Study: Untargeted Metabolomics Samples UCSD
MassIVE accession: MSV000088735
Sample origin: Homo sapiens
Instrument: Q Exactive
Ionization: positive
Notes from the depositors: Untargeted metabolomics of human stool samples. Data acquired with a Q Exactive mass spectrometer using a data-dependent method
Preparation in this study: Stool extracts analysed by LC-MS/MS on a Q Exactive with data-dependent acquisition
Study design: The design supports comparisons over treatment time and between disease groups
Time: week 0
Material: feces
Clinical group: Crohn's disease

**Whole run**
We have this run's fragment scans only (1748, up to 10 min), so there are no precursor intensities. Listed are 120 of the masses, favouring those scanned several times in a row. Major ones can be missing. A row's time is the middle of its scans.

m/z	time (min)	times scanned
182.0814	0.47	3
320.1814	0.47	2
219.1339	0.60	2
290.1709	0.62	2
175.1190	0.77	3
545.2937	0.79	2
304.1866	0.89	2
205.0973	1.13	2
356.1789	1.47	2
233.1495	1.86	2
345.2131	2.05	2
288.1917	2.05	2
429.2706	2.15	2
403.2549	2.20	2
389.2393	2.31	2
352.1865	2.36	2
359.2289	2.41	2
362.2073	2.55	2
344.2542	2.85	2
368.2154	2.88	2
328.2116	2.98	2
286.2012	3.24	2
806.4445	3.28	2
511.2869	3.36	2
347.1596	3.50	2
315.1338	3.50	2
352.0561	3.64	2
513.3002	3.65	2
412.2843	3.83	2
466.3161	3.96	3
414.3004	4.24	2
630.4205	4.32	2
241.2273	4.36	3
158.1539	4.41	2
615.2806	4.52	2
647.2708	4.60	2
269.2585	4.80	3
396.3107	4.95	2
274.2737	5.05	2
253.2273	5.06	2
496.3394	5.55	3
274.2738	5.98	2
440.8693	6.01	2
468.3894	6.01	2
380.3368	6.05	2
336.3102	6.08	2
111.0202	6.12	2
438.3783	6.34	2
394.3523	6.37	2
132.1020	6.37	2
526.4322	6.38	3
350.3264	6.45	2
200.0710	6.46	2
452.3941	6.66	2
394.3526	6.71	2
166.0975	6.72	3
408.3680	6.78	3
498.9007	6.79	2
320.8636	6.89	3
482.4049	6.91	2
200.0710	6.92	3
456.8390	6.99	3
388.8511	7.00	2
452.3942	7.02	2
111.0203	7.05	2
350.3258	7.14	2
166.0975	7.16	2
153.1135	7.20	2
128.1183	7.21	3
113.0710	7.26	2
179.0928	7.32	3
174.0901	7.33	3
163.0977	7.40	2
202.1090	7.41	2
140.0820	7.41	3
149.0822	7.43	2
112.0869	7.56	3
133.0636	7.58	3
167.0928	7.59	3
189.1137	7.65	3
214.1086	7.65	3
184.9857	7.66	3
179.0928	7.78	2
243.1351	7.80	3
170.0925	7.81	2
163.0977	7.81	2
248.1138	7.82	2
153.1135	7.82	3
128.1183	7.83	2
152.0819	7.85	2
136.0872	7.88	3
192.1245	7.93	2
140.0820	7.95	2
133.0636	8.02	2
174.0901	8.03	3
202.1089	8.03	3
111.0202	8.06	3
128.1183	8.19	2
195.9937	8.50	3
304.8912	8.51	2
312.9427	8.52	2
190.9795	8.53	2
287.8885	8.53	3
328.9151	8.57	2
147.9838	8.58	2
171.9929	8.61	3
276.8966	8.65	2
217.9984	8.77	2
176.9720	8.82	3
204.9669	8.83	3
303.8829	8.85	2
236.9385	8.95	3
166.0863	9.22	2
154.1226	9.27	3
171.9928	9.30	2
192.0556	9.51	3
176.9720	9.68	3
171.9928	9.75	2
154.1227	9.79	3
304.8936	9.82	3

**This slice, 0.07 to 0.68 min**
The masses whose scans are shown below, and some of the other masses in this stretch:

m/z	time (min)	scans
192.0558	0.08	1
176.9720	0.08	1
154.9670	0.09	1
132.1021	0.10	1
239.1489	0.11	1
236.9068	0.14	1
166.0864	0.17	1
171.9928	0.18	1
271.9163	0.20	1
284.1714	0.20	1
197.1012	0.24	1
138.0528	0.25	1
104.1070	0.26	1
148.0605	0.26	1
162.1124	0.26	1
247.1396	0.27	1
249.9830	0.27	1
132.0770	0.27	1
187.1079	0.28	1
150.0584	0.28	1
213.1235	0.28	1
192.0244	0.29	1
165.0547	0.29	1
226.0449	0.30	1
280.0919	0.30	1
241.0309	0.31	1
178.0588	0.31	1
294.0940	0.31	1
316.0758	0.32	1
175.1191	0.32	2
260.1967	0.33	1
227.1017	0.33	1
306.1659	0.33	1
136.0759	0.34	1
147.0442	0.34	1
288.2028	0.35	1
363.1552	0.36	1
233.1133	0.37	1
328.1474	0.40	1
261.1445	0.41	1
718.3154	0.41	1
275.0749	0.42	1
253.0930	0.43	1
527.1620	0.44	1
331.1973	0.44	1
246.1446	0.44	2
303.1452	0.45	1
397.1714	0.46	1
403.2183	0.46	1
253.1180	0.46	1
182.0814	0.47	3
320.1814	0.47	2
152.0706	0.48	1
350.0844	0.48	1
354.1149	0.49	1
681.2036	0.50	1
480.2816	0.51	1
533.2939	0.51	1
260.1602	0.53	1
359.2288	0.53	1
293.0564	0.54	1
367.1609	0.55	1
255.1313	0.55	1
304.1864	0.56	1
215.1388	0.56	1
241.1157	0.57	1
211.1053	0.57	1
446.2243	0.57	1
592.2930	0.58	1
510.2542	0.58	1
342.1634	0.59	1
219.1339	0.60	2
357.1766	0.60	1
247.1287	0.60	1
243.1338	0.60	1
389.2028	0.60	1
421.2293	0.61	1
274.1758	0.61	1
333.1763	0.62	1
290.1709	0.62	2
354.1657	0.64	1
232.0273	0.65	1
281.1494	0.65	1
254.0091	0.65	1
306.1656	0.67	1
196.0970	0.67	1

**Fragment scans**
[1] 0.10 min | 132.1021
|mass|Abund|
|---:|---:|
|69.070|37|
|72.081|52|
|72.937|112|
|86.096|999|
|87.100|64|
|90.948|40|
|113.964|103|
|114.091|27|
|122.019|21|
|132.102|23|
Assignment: C6H14NO2+; most likely C6H13NO2 as [M+H]+. No structure assigned. Likely class: Carboxylic acids and derivatives.
Possible structures for C6H13NO2 [M+H]+ (probability):
Leucine, CC(C)CC(N)C(=O)O: 29%
Isoleucine, CCC(C)C(N)C(=O)O: 12%
Norleucine, CCCCC(N)C(=O)O: 5%
something else: 54%
Peaks:
72.081 C4H10N+ loss of C2H4O2
86.096 C5H12N+ loss of CH2O2
132.102 precursor

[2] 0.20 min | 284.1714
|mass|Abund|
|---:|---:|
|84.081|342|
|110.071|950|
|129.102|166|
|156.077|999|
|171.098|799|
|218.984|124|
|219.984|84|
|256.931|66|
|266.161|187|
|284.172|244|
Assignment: C12H22N5O3+; most likely C12H21N5O3 as [M+H]+. No structure assigned. Likely class: Carboxylic acids and derivatives.
Possible structures for C12H21N5O3 [M+H]+ (probability):
Histidinyl-Lysine, NCCCCC(NC(=O)C(N)Cc1c[nH]cn1)C(=O)O: 28%
lysylhistidine, NCCCCC(N)C(=O)NC(Cc1cnc[nH]1)C(=O)O: 8%
something else: 64%
Peaks:
84.081 C5H10N+
110.071 C5H8N3+
129.102 C6H13N2O+
156.077 C6H10N3O2+
266.161 C12H20N5O2+ loss of H2O
284.172 precursor

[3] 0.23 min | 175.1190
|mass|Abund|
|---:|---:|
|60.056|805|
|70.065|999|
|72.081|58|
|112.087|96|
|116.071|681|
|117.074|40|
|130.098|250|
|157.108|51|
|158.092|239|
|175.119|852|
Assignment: Level 2: Arginine | C6H14N4O2 | [M+H]+ | N=C(N)NCCCC(N)C(=O)O.
Peaks:
70.065 C4H8N+
72.081 C4H10N+
112.087 C5H10N3+ loss of CH5NO2
116.071 C5H10NO2+ (*CCCC(N)C(=O)O)
130.098 C5H12N3O+ loss of CH3NO
157.108 C6H13N4O+ loss of H2O
158.092 C6H12N3O2+ loss of NH3
175.119 precursor

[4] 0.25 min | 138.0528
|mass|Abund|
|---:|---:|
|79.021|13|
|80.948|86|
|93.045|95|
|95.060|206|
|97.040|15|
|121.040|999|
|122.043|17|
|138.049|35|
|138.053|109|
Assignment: Composition C5H9NNaO2+; not identified further. Possibly formed in the source. Much of the strong signal is not assigned to this ion.

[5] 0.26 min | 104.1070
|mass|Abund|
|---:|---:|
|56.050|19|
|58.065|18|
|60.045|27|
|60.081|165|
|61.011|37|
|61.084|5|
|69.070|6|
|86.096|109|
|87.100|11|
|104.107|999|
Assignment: Composition C5H14NO+; not identified further.
Peaks:
56.050 C3H6N+
58.065 C3H8N+ loss of C2H6O
60.045 C2H6NO+ loss of C3H8
60.081 C3H10N+ loss of C2H4O
86.096 C5H12N+ loss of H2O
104.107 precursor

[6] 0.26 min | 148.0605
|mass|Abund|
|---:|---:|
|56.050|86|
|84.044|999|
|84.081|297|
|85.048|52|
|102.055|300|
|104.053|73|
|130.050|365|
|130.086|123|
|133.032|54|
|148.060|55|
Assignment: C5H9NO4, seen as [M+H]+. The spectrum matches glutamic acid, NC(CCC(=O)O)C(=O)O (MSI level 2).
Peaks:
56.050 C3H6N+ loss of C2H4O4
84.044 C4H6NO+ loss of CH2O2 + H2O
102.055 C4H8NO2+ loss of CH2O2
130.050 C5H8NO3+ loss of H2O
148.060 precursor

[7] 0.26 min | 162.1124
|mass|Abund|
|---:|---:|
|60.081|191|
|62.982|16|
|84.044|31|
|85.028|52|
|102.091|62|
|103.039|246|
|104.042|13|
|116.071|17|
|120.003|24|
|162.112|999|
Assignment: Composition C7H16NO3+; not identified further.
Peaks:
60.081 C3H10N+
84.044 C4H6NO+
85.028 C4H5O2+
102.091 C5H12NO+ loss of C2H4O2
103.039 C4H7O3+ loss of C3H9N
116.071 C5H10NO2+ loss of C2H6O
162.112 precursor

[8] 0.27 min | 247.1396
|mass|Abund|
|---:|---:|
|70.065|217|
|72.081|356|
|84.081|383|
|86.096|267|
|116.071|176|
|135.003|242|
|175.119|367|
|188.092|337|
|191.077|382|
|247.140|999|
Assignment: Precursor loses C4H8 to 191.077. Small ions: 116.071 C5H10NO2+, 86.096 C5H12N+, 84.081 C5H10N+, 72.081 C4H10N+, 70.065 C4H8N+. Possible markers: 86.096 (leucine or isoleucine immonium), 84.081 (lysine or pipecolate immonium), 70.065 (proline immonium).

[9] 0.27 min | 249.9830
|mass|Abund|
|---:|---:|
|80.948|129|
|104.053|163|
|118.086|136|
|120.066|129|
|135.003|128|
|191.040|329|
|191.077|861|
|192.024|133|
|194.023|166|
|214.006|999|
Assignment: Precursor loses HCl to 214.006.

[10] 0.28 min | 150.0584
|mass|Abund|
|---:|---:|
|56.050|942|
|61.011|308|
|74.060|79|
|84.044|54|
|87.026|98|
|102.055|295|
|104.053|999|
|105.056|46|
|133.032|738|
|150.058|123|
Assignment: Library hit: Methionine; C5H11NO2S; [M+H]+; CSCCC(N)C(=O)O. Class: Organic acids and derivatives > Carboxylic acids and derivatives.
Peaks:
56.050 C3H6N+ loss of C2H6O2S
61.011 C2H5S+ loss of C3H7NO2
74.060 C3H8NO+ loss of C2H4OS
84.044 C4H6NO+
87.026 C4H7S+ loss of CH5NO2
102.055 C4H8NO2+ loss of CH4S
104.053 C4H10NS+ loss of CH2O2
133.032 C5H9O2S+ loss of NH3
150.058 precursor

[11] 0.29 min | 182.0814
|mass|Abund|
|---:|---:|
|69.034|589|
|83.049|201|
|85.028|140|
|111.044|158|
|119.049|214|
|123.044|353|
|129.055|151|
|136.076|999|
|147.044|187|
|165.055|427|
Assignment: Tentative: Tyrosine (C9H11NO3, [M+H]+), NC(Cc1ccc(O)cc1)C(=O)O, or a close isomer. (Organic acids and derivatives / Carboxylic acids and derivatives).
Peaks:
119.049 C8H7O+ loss of CH5NO2
123.044 C7H7O2+ loss of C2H5NO
136.076 C8H10NO+ loss of CH2O2
147.044 C9H7O2+ loss of H2O + NH3
165.055 C9H9O3+ loss of NH3

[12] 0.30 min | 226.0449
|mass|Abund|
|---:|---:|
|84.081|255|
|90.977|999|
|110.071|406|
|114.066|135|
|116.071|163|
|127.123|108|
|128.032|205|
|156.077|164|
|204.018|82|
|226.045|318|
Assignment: Small ions: 114.066 C4H8N3O+.

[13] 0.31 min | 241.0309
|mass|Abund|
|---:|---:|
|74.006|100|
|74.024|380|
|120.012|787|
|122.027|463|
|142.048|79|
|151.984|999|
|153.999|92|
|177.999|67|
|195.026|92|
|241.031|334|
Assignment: Neutral formula C6H12N2O4S2 ([M+H]+); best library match Cystine, SMILES NC(CSSCC(N)C(=O)O)C(=O)O.
Peaks:
74.006 C2H4NS+
74.024 C2H4NO2+
120.012 C3H6NO2S+
122.027 C3H8NO2S+
151.984 C3H6NO2S2+ loss of C3H7NO2
153.999 C3H8NO2S2+ loss of C3H5NO2
177.999 C5H8NO2S2+ loss of CH5NO2
195.026 C5H11N2O2S2+ loss of CH2O2
241.031 precursor

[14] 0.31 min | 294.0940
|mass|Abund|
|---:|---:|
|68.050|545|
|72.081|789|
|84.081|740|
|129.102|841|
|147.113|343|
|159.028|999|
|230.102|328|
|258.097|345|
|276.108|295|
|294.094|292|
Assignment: Small ions: 84.081 C5H10N+, 72.081 C4H10N+, 68.050 C4H6N+. Possible markers: 84.081 (lysine or pipecolate immonium).

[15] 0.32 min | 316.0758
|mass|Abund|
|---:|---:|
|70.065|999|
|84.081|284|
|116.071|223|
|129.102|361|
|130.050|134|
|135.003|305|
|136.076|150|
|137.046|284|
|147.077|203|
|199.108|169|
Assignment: Small ions: 147.077 C5H11N2O3+, 137.046 C5H5N4O+, 136.076 C8H10NO+, 130.050 C5H8NO3+, 116.071 C5H10NO2+, 84.081 C5H10N+, 70.065 C4H8N+. Possible markers: 84.081 (lysine or pipecolate immonium), 70.065 (proline immonium).

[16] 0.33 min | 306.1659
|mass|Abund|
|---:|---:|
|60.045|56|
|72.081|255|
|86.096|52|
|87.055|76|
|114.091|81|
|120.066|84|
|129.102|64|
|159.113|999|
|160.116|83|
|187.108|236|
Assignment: C12H24N3O6+; most likely C12H23N3O6 as [M+H]+. No structure assigned. Likely class: Carboxylic acids and derivatives.
Possible structures for C12H23N3O6 [M+H]+ (probability):
Ser-Val-Thr, CC(C)C(NC(=O)C(N)CO)C(=O)NC(C(=O)O)C(C)O: 25%
something else: 75%
Peaks:
60.045 C2H6NO+
72.081 C4H10N+
86.096 C5H12N+
87.055 C3H7N2O+
114.091 C6H12NO+
120.066 C4H10NO3+
129.102 C6H13N2O+
159.113 C7H15N2O2+
187.108 C8H15N2O3+

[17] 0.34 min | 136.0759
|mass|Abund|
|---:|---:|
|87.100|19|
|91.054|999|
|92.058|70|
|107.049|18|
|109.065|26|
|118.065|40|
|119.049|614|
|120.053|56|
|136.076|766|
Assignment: Composition C8H10NO+; not identified further. Possibly formed in the source.
Peaks:
91.054 C7H7+ loss of CH3NO
119.049 C8H7O+ loss of NH3
136.076 precursor

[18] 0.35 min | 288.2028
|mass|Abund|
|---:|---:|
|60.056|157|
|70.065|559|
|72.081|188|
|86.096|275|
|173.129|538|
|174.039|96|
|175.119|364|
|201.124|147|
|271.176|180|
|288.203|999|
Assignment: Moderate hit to 2-(2-amino-5-carbamimidamidopentanamido)-3-methylpentanoic acid, N(C(=O)C(N)CCCN=C(N)N)C(C(=O)O)C(C)CC; C12H25N5O3 as [M+H]+. The formula is firmer than the structure. (Carboxylic acids and derivatives).
Peaks:
70.065 C4H8N+
72.081 C4H10N+
86.096 C5H12N+
175.119 C6H15N4O2+
271.176 C12H23N4O3+ loss of NH3
288.203 precursor

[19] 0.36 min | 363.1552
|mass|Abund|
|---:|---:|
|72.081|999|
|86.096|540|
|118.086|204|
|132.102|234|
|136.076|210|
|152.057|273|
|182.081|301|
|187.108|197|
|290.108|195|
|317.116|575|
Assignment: [2M+H]+ of C9H11NO3; best candidate, uncertain: Tyrosine, NC(Cc1ccc(O)cc1)C(=O)O. Another ion of the same compound would help confirm this.
Peaks:
72.081 C4H10N+
86.096 C5H12N+
118.086 C5H12NO2+
132.102 C6H14NO2+
136.076 C8H10NO+
182.081 C9H12NO3+
187.108 C8H15N2O3+

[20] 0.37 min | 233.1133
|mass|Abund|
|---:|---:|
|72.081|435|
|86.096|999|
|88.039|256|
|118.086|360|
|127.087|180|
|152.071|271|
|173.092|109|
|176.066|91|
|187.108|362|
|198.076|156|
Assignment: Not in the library, but it fragments like aspartylleucine (CC(C)CC(NC(=O)C(N)CC(=O)O)C(=O)O) offset by -14.0157 = -CH2. Ion C9H17N2O5+, neutral C9H16N2O5. Reads as one CH2 fewer (demethylated form or lower homolog). The formula is firmer than the structure.
Peaks:
72.081 C4H10N+
86.096 C5H12N+
88.039 C3H6NO2+
118.086 C5H12NO2+
127.087 C6H11N2O+
152.071 C8H10NO2+
173.092 C7H13N2O3+ loss of C2H4O2
187.108 C8H15N2O3+ loss of CH2O2
198.076 C9H12NO4+ loss of H2O + NH3

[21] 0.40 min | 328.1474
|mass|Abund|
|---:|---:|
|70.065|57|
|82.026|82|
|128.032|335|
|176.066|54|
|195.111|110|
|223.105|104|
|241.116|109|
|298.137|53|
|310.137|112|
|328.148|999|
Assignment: Appears at about the same time as scan 16, and together they fit one molecule, C12H23N3O6, as [M+H]+ there and [M+Na]+ here. So this ion is probably C12H23N3NaO6+.
Peaks:
70.065 C4H8N+
82.026 C2H5NNaO+
128.032 C3H7NNaO3+
176.066 C5H10N3O4+
195.111 C8H16N2NaO2+
223.105 C9H16N2NaO3+
241.116 C9H18N2NaO4+ loss of C3H5NO2
298.137 C11H21N3NaO5+ loss of CH2O
310.137 C12H21N3NaO5+ loss of H2O
328.148 precursor

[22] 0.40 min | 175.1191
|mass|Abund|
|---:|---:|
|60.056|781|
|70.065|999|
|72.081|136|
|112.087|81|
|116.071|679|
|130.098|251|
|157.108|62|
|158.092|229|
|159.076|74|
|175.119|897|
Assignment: Neutral formula C6H14N4O2 ([M+H]+); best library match Arginine, SMILES N=C(N)NCCCC(N)C(=O)O. Isomers are not excluded.
Peaks:
70.065 C4H8N+
72.081 C4H10N+
112.087 C5H10N3+ loss of CH5NO2
116.071 C5H10NO2+ (*CCCC(N)C(=O)O)
130.098 C5H12N3O+ loss of CH3NO
157.108 C6H13N4O+ loss of H2O
158.092 C6H12N3O2+ loss of NH3
175.119 precursor

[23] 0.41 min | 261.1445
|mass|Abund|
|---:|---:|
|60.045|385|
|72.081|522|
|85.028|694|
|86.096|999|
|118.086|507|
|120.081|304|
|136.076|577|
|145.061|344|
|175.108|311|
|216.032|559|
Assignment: Composition C11H21N2O5+; not identified further. Likely class: Carboxylic acids and derivatives. Possibly formed in the source.
Peaks:
60.045 C2H6NO+
72.081 C4H10N+
85.028 C4H5O2+
86.096 C5H12N+
118.086 C5H12NO2+
120.081 C8H10N+
136.076 C8H10NO+
145.061 C5H9N2O3+
175.108 C7H15N2O3+ loss of C4H6O2

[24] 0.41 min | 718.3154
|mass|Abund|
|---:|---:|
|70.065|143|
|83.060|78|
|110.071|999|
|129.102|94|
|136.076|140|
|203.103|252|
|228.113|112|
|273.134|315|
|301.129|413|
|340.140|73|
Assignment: Formula C37H41F2N7O6 ([M+H]+), rings plus double bonds: 20. No structure assigned.
Peaks:
70.065 C4H8N+
83.060 C4H7N2+
110.071 C5H8N3+
129.102 C6H13N2O+
203.103 C8H15N2O4+
228.113 C13H14N3O+
301.129 C15H17N4O3+
340.140 C17H18N5O3+

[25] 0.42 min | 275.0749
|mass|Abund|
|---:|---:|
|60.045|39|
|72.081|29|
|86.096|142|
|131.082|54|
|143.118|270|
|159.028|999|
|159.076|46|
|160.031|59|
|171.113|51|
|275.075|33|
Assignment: [M+Na]+ of C10H12N4O4, probably Deoxyinosine, O=c1[nH]cnc2c1ncn2C1CC(O)C(CO)O1. Likely class: Purine nucleosides.
Possible structures for C10H12N4O4 [M+Na]+ (probability):
Deoxyinosine, O=c1[nH]cnc2c1ncn2C1CC(O)C(CO)O1: 75%
something else: 25%
Peaks:
159.028 C5H4N4NaO+
159.076 C6H11N2O3+
275.075 precursor

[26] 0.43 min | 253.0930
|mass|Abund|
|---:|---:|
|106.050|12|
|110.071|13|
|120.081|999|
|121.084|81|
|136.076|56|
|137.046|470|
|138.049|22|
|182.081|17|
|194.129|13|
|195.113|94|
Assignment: Elutes with scan 25, and the two masses fit one molecule, C10H12N4O4, as [M+Na]+ there and [M+H]+ here. So this ion is probably C10H13N4O4+.
Peaks:
120.081 C8H10N+
136.076 C8H10NO+
137.046 C5H5N4O+

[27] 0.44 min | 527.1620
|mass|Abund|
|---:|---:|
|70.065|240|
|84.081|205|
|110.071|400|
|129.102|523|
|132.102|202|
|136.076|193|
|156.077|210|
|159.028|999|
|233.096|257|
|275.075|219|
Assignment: Comes out with scan 25, and together they fit one molecule, C10H12N4O4, as [M+Na]+ there and [2M+Na]+ here. Without that clue: Small ions: 156.077 C6H10N3O2+, 136.076 C8H10NO+, 132.102 C6H14NO2+, 129.102 C6H13N2O+, 110.071 C5H8N3+, 84.081 C5H10N+, 70.065 C4H8N+. Possible markers: 136.076 (tyrosine immonium), 110.071 (histidine immonium), 84.081 (lysine or pipecolate immonium). Formula candidates: C21H27N4O12+, score 0.10.

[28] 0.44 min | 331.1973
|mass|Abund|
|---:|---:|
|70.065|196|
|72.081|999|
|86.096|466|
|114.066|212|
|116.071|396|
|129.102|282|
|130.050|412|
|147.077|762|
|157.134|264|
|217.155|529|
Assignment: C14H27N4O5+; most likely C14H26N4O5 as [M+H]+. No structure assigned.
Peaks:
70.065 C4H8N+
72.081 C4H10N+
86.096 C5H12N+
114.066 C4H8N3O+
116.071 C5H10NO2+
129.102 C6H13N2O+
130.050 C5H8NO3+
147.077 C5H11N2O3+
157.134 C8H17N2O+
217.155 C10H21N2O3+

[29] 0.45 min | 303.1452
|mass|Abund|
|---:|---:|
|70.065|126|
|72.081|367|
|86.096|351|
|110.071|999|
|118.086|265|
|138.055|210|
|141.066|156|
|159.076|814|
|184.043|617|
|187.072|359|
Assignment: C15H19N4O3+; most likely C15H18N4O3 as [M+H]+. No structure assigned.
Possible structures for C15H18N4O3 [M+H]+ (probability):
Histidinyl-Phenylalanine, NC(Cc1cnc[nH]1)C(=O)NC(Cc1ccccc1)C(=O)O: 23%
something else: 77%
Peaks:
70.065 C4H8N+
72.081 C4H10N+
86.096 C5H12N+
110.071 C5H8N3+
118.086 C5H12NO2+
138.055 C7H8NO2+
141.066 C6H9N2O2+
159.076 C6H11N2O3+

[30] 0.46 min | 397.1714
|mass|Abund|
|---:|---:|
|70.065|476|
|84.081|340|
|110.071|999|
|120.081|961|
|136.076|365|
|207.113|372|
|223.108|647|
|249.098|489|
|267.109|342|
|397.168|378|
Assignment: Best ion formula, uncertain: C17H25N4O7+.
Peaks:
70.065 C4H8N+
84.081 C5H10N+
110.071 C5H8N3+
120.081 C8H10N+
136.076 C8H10NO+
207.113 C11H15N2O2+
223.108 C11H15N2O3+
249.098 C11H13N4O3+
267.109 C11H15N4O4+
397.168 precursor

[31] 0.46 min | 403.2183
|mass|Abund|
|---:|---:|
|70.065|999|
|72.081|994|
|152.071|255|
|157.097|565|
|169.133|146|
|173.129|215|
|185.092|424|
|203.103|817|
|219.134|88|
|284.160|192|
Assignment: C17H31N4O7+; most likely C17H30N4O7 as [M+H]+. No structure assigned.
Possible structures for C17H30N4O7 [M+H]+ (probability):
CC(C)C(NC(=O)C1CCCN1C(=O)C(N)CO)C(=O)NC(C(=O)O)C(C)O (in silico): 13%
something else: 87%
Peaks:
70.065 C4H8N+
72.081 C4H10N+
152.071 C8H10NO2+
157.097 C7H13N2O2+
169.133 C9H17N2O+
173.129 C8H17N2O2+
185.092 C8H13N2O3+
203.103 C8H15N2O4+
219.134 C9H19N2O4+
284.160 C13H22N3O4+

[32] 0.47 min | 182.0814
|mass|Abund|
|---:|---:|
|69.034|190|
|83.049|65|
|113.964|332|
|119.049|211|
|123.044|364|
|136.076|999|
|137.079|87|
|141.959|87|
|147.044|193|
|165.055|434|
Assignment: Level 3: C9H11NO3 | [M+H]+ | Tyrosine or isomer | c1cc(O)ccc1CC(N)C(=O)O.
Peaks:
119.049 C8H7O+ loss of CH5NO2
123.044 C7H7O2+ loss of C2H5NO
136.076 C8H10NO+ loss of CH2O2
147.044 C9H7O2+ loss of H2O + NH3
165.055 C9H9O3+ loss of NH3

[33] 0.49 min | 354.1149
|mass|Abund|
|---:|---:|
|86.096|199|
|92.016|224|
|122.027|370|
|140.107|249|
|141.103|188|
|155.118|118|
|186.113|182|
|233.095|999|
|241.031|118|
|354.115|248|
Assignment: C12H24N3O5S2+; most likely C12H23N3O5S2 as [M+H]+. No structure assigned. Likely class: Carboxylic acids and derivatives.
Possible structures for C12H23N3O5S2 [M+H]+ (probability):
CC(C)CC(NC(=O)C(N)CSSCC(N)C(=O)O)C(=O)O (in silico): 11%
CCC(C)C(NC(=O)C(N)CSSCC(N)C(=O)O)C(=O)O (in silico): 7%
something else: 82%
Peaks:
86.096 C5H12N+
92.016 C2H6NOS+
122.027 C3H8NO2S+
140.107 C8H14NO+
141.103 C7H13N2O+
155.118 C8H15N2O+
186.113 C9H16NO3+
233.095 C9H17N2O3S+
241.031 C6H13N2O4S2+
354.115 precursor

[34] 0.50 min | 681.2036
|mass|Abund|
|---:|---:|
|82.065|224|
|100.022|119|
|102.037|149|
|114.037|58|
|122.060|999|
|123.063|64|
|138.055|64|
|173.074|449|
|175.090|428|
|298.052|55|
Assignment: Small ions: 138.055 C7H8NO2+, 122.060 C7H8NO+, 82.065 C5H8N+.

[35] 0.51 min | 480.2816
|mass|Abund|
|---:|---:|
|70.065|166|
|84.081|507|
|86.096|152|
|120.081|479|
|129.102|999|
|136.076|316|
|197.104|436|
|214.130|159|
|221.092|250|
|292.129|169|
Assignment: C23H38N5O6+; most likely C23H37N5O6 as [M+H]+. No structure assigned.
Peaks:
70.065 C4H8N+
84.081 C5H10N+
86.096 C5H12N+
120.081 C8H10N+
129.102 C6H13N2O+
136.076 C8H10NO+
197.104 C8H13N4O2+
214.130 C8H16N5O2+
221.092 C11H13N2O3+
292.129 C14H18N3O4+

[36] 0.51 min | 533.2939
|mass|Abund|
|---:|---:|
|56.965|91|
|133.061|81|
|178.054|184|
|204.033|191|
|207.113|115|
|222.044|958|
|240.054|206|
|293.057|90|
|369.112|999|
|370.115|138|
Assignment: Unassigned.

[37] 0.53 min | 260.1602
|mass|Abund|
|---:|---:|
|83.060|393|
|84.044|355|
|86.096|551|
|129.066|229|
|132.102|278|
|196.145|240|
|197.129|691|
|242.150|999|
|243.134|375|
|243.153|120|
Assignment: C11H22N3O4+; most likely C11H21N3O4 as [M+H]+. No structure assigned. Likely class: Carboxylic acids and derivatives.
Possible structures for C11H21N3O4 [M+H]+ (probability):
Gln-Ile, CCC(C)C(NC(=O)C(N)CCC(N)=O)C(=O)O: 10%
Gln-Leu, CC(C)CC(NC(=O)C(N)CCC(N)=O)C(=O)O: 6%
something else: 84%
Peaks:
83.060 C4H7N2+
84.044 C4H6NO+
86.096 C5H12N+
129.066 C5H9N2O2+
132.102 C6H14NO2+
196.145 C10H18N3O+ loss of CH2O2 + H2O
197.129 C10H17N2O2+ loss of CH5NO2
242.150 C11H20N3O3+ loss of H2O
243.134 C11H19N2O4+ loss of NH3

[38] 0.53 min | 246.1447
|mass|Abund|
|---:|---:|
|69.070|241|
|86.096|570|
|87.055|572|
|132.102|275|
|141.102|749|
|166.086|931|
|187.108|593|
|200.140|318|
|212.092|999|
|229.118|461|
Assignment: C10H20N3O4+; most likely C10H19N3O4 as [M+H]+. No structure assigned. Likely class: Carboxylic acids and derivatives.
Possible structures for C10H19N3O4 [M+H]+ (probability):
Asparaginyl-Isoleucine, CCC(C)C(NC(=O)C(N)CC(N)=O)C(=O)O: 18%
Asn-Leu, CC(C)CC(NC(=O)C(N)CC(N)=O)C(=O)O: 4%
something else: 78%
Peaks:
69.070 C5H9+
86.096 C5H12N+
87.055 C3H7N2O+
132.102 C6H14NO2+
141.102 C7H13N2O+
166.086 C9H12NO2+
187.108 C8H15N2O3+ loss of C2H5NO
200.140 C9H18N3O2+ loss of CH2O2
229.118 C10H17N2O4+ loss of NH3

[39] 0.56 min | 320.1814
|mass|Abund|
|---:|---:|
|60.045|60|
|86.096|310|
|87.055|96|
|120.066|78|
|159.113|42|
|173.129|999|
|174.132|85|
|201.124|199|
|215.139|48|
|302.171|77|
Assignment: C13H26N3O6+; most likely C13H25N3O6 as [M+H]+. No structure assigned. Likely class: Polypeptides.
Peaks:
60.045 C2H6NO+
86.096 C5H12N+
87.055 C3H7N2O+
120.066 C4H10NO3+
159.113 C7H15N2O2+
173.129 C8H17N2O2+
201.124 C9H17N2O3+
215.139 C10H19N2O3+
302.171 C13H24N3O5+ loss of H2O

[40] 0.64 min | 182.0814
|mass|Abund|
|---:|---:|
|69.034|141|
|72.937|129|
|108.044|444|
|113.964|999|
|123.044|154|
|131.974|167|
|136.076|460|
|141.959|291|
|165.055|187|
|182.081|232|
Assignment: Composition C9H12NO3+; not identified further. Much of the strong signal is not assigned to this ion.

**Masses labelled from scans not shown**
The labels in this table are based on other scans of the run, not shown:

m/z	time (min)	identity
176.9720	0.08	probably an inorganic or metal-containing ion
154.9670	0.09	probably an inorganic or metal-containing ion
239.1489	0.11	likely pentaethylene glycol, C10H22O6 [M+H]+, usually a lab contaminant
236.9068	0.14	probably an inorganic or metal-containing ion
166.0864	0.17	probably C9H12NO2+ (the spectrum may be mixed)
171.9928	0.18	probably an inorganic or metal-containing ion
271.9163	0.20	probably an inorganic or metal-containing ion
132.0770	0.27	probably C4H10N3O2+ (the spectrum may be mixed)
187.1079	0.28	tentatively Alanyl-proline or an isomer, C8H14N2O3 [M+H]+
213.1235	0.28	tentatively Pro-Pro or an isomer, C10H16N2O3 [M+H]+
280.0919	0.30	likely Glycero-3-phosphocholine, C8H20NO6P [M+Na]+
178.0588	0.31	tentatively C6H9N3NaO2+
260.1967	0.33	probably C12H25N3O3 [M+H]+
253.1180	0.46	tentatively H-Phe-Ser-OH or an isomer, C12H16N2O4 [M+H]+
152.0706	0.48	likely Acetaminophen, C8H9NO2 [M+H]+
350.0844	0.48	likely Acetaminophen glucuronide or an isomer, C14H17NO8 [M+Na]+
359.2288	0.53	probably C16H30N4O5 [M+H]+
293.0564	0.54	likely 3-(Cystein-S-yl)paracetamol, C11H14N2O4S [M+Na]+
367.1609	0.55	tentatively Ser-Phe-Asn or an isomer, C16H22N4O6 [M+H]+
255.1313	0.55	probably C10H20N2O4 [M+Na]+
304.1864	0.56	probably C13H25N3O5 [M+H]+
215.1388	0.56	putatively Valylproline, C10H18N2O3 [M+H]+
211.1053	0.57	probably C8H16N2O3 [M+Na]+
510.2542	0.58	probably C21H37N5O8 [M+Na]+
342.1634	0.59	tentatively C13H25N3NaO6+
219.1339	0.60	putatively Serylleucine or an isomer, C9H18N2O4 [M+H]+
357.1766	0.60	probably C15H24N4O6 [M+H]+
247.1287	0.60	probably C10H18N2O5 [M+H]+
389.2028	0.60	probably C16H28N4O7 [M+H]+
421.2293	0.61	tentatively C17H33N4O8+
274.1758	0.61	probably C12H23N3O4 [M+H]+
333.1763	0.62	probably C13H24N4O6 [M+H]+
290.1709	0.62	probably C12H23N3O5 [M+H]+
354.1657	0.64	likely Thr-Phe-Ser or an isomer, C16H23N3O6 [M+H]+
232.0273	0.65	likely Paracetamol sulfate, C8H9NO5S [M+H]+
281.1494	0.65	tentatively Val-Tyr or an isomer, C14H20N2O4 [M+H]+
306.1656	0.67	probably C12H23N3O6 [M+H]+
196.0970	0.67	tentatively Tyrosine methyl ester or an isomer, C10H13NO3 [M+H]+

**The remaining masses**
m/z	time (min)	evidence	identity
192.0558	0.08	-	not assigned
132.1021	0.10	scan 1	probably C6H13NO2 [M+H]+
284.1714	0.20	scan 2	probably C12H21N5O3 [M+H]+
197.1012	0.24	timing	probably [M+Na]+ of the molecule that gives 175.1191 (putatively Arginine)
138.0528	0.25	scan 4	probably C5H9NNaO2+ (the spectrum may be mixed)
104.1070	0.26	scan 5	C5H14NO+
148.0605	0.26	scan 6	putatively glutamic acid, C5H9NO4 [M+H]+
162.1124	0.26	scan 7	C7H16NO3+
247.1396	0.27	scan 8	not assigned
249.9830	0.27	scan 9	not assigned
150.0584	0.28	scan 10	putatively Methionine, C5H11NO2S [M+H]+
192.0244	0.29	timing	probably [M+2Na-H]+ of the molecule that gives 148.0605 (putatively glutamic acid)
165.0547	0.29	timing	probably [M+H-NH3]+ of the molecule that gives 363.1552 (tentatively Tyrosine)
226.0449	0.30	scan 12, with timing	probably [M+2Na-H]+ of the molecule that gives 363.1552 (tentatively Tyrosine)
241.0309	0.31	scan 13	putatively Cystine, C6H12N2O4S2 [M+H]+
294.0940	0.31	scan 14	not assigned
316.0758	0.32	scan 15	not assigned
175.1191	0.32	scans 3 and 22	putatively Arginine, C6H14N4O2 [M+H]+
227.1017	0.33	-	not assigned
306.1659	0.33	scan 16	probably C12H23N3O6 [M+H]+
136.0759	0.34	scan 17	C8H10NO+
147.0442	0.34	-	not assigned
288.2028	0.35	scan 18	tentatively 2-(2-amino-5-carbamimidamidopentanamido)-3-methylpentanoic acid or an isomer, C12H25N5O3 [M+H]+
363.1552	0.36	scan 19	tentatively Tyrosine, C9H11NO3 [2M+H]+
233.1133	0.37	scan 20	C9H17N2O5+
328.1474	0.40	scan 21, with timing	probably [M+Na]+ of the molecule that gives 306.1659 (C12H23N3O6)
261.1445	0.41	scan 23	C11H21N2O5+
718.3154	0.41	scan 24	probably C37H41F2N7O6 [M+H]+
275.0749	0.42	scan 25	likely Deoxyinosine, C10H12N4O4 [M+Na]+
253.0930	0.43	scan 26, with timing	probably [M+H]+ of the molecule that gives 275.0749 (likely Deoxyinosine)
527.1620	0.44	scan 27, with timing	probably [2M+Na]+ of the molecule that gives 275.0749 (likely Deoxyinosine)
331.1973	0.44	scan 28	probably C14H26N4O5 [M+H]+
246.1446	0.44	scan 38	probably C10H19N3O4 [M+H]+
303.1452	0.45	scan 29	probably C15H18N4O3 [M+H]+
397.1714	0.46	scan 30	tentatively C17H25N4O7+
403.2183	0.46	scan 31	probably C17H30N4O7 [M+H]+
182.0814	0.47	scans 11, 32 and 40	tentatively Tyrosine or an isomer, C9H11NO3 [M+H]+
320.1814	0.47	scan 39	probably C13H25N3O6 [M+H]+
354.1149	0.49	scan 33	probably C12H23N3O5S2 [M+H]+
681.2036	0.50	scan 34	not assigned
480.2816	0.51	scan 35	probably C23H37N5O6 [M+H]+
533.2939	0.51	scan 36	not assigned
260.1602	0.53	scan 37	probably C11H21N3O4 [M+H]+
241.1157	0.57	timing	probably [M+Na]+ of the molecule that gives 219.1339 (putatively Serylleucine or an isomer)
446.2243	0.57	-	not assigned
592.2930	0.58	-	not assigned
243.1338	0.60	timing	probably [M+H-NH3]+ of the molecule that gives 260.1602 (C11H21N3O4)
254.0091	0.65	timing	probably [M+Na]+ of the molecule that gives 232.0273 (likely Paracetamol sulfate)

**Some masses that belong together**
- At 0.26 min, 2 masses probably come from one molecule, putatively glutamic acid (C5H9NO4): 148.0605 [M+H]+ and 192.0244 [M+2Na-H]+.
- At 0.32 min, 2 masses probably come from one molecule, putatively Arginine (C6H14N4O2): 175.1191 [M+H]+ and 197.1012 [M+Na]+.
- At 0.33 min, 2 masses probably come from one molecule, C12H23N3O6: 306.1659 [M+H]+ and 328.1474 [M+Na]+.
- At 0.36 min, 3 masses probably come from one molecule, tentatively Tyrosine (C9H11NO3): 363.1552 [2M+H]+, 226.0449 [M+2Na-H]+ and 165.0547 [M+H-NH3]+.
- At 0.42 min, 3 masses probably come from one molecule, likely Deoxyinosine (C10H12N4O4): 275.0749 [M+Na]+, 253.0930 [M+H]+ and 527.1620 [2M+Na]+.
- At 0.53 min, 2 masses probably come from one molecule, C11H21N3O4: 260.1602 [M+H]+ and 243.1338 [M+H-NH3]+.
- At 0.60 min, 2 masses probably come from one molecule, putatively Serylleucine or an isomer (C9H18N2O4): 219.1339 [M+H]+ and 241.1157 [M+Na]+.
- At 0.65 min, 2 masses probably come from one molecule, likely Paracetamol sulfate (C8H9NO5S): 232.0273 [M+H]+ and 254.0091 [M+Na]+.